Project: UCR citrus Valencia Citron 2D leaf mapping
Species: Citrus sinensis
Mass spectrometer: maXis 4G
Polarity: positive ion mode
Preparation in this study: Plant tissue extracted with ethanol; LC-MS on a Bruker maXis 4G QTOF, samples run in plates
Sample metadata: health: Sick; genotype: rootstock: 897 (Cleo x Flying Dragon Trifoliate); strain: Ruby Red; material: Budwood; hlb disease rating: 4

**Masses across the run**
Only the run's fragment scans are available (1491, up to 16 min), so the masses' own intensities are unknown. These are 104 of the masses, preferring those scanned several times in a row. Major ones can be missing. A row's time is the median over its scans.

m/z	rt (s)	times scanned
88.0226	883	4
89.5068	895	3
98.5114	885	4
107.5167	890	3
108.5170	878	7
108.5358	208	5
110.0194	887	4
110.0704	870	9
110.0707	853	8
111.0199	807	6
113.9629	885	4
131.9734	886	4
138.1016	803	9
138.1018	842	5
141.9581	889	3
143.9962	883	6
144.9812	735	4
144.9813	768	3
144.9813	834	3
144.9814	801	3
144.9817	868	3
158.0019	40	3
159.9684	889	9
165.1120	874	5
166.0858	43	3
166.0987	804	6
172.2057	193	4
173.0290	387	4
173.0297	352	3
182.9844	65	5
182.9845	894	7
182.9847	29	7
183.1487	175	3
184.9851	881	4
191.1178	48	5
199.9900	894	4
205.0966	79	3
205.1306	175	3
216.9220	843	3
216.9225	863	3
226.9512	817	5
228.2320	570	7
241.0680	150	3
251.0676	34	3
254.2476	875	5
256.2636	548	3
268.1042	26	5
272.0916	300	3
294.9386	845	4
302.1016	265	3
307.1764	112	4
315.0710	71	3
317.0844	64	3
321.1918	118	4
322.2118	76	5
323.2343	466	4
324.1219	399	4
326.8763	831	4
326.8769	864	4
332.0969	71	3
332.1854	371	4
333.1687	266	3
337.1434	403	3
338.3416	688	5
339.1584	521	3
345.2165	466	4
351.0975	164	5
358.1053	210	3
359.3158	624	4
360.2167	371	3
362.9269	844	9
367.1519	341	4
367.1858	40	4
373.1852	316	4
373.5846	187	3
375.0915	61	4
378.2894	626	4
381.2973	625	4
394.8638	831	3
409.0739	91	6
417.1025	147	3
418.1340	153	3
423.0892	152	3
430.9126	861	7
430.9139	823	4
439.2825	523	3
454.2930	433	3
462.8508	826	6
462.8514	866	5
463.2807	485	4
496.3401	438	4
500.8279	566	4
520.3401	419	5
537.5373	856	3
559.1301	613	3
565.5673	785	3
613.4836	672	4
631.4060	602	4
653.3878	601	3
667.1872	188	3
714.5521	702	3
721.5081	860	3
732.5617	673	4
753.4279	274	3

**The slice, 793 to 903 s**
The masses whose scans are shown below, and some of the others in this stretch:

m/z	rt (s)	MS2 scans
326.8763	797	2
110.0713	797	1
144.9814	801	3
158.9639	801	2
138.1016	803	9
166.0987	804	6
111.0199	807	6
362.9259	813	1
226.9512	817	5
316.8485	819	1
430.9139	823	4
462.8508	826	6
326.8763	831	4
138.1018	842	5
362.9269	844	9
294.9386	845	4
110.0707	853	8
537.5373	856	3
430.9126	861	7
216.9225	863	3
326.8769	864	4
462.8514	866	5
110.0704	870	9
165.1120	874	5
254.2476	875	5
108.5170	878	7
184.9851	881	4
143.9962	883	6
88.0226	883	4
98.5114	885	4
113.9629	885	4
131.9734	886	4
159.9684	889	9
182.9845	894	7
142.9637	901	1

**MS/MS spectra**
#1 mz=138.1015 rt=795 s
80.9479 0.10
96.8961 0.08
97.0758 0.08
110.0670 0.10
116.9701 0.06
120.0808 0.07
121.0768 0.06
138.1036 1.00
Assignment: Tentative composition C7H12N3+. A better scan would help confirm this.

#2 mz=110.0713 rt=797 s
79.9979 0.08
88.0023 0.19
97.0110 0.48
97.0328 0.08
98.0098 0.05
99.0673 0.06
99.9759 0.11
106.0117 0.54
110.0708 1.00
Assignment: Likely formula C5H7N3 ([M+H]+, ion C5H8N3+).

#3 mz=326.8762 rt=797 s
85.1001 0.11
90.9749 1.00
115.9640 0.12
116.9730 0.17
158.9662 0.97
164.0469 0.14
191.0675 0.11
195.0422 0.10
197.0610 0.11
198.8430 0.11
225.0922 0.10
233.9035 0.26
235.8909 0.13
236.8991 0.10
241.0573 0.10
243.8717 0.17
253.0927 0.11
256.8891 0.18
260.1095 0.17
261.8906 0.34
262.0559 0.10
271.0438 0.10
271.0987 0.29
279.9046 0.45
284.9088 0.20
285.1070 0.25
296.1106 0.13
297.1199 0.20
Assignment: Reads as inorganic or metal-containing ion. A better scan would help confirm this. Confidence 0.64.

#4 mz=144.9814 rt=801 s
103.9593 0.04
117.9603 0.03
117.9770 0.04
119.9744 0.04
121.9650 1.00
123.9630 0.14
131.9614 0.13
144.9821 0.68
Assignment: Reads as inorganic or metal-containing ion. Confidence 0.80.

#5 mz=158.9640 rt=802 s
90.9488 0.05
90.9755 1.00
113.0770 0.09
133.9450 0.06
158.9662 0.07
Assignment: Reads as salt cluster ion. A better scan would help confirm this. Confidence 0.95.

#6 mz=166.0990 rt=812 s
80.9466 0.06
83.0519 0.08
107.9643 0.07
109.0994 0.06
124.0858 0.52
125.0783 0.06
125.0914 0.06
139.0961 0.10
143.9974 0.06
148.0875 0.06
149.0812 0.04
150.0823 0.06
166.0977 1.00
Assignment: Tentative composition C8H12N3O+. A better scan would help confirm this.

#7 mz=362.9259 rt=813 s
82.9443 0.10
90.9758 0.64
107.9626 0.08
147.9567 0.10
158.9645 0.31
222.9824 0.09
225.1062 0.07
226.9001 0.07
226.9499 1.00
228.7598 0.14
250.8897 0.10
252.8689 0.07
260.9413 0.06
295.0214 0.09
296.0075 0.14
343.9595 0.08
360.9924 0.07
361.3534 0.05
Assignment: Reads as salt cluster ion. Confidence 0.80.

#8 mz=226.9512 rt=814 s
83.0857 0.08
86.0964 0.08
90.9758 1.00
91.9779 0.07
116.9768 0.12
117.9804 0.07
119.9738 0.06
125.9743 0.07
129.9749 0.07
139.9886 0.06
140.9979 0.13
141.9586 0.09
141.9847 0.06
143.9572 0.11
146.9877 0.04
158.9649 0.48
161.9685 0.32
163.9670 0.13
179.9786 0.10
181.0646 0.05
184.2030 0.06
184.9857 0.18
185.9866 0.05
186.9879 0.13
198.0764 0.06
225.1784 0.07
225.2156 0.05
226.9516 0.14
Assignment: Reads as salt cluster ion. Confidence 0.80.

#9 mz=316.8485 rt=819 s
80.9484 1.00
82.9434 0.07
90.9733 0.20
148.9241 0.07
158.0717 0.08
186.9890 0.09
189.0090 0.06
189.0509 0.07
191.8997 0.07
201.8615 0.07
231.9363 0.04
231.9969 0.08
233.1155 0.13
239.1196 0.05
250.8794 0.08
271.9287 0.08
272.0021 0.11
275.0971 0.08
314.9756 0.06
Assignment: Reads as inorganic or metal-containing ion. A better scan would help confirm this. Confidence 0.74.

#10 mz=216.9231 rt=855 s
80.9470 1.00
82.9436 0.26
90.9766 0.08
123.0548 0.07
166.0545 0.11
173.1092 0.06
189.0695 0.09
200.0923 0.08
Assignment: Likely salt cluster ion: C2O2ClF3Na3+. Confidence 0.97.

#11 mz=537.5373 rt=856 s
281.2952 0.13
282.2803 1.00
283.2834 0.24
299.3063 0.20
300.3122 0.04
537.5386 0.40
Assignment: Tentatively N-[2-(hexadecanoylamino)ethyl]hexadecanamide, CCCCCCCCCCCCCCCC(=O)NCCNC(=O)CCCCCCCCCCCCCCC or a related isomer (C34H68N2O2, [M+H]+). Confidence 0.68. Class: Fatty Acyls.

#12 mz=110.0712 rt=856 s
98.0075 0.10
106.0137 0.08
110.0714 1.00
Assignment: Tentative composition C5H8N3+. A better scan would help confirm this.

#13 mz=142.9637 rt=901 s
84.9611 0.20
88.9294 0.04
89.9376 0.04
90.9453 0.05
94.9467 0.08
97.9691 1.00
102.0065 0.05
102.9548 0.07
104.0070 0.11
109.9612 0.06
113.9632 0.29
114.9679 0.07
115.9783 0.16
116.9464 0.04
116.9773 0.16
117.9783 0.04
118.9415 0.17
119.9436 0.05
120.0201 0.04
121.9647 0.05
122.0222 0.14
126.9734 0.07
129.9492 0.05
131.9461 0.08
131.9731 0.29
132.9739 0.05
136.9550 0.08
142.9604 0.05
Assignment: Reads as inorganic or metal-containing ion. A better scan would help confirm this. Confidence 0.78.

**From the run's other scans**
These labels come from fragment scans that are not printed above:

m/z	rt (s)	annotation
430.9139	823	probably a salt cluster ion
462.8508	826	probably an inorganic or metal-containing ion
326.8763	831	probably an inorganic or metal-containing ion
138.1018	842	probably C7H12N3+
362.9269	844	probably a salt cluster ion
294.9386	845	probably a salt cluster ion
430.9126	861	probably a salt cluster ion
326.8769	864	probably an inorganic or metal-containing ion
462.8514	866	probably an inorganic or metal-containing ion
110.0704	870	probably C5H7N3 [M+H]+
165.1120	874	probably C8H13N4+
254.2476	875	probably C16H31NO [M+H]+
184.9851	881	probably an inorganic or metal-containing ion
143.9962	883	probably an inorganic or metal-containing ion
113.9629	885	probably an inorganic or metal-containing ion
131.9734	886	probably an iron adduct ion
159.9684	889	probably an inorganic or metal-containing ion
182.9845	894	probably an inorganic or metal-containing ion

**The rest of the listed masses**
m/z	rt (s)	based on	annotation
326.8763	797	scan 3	probably an inorganic or metal-containing ion
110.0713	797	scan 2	probably C5H7N3 [M+H]+
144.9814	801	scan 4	probably an inorganic or metal-containing ion
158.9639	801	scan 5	probably a salt cluster ion
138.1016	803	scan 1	tentatively C7H12N3+
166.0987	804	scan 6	tentatively C8H12N3O+
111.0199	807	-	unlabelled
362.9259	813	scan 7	probably a salt cluster ion
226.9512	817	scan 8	probably a salt cluster ion
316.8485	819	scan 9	probably an inorganic or metal-containing ion
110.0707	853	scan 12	tentatively C5H8N3+
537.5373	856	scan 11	tentatively N-[2-(hexadecanoylamino)ethyl]hexadecanamide or an isomer, C34H68N2O2 [M+H]+, usually a lab contaminant
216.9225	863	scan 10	probably a salt cluster ion
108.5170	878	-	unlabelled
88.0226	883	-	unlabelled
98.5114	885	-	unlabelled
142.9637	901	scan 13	probably an inorganic or metal-containing ion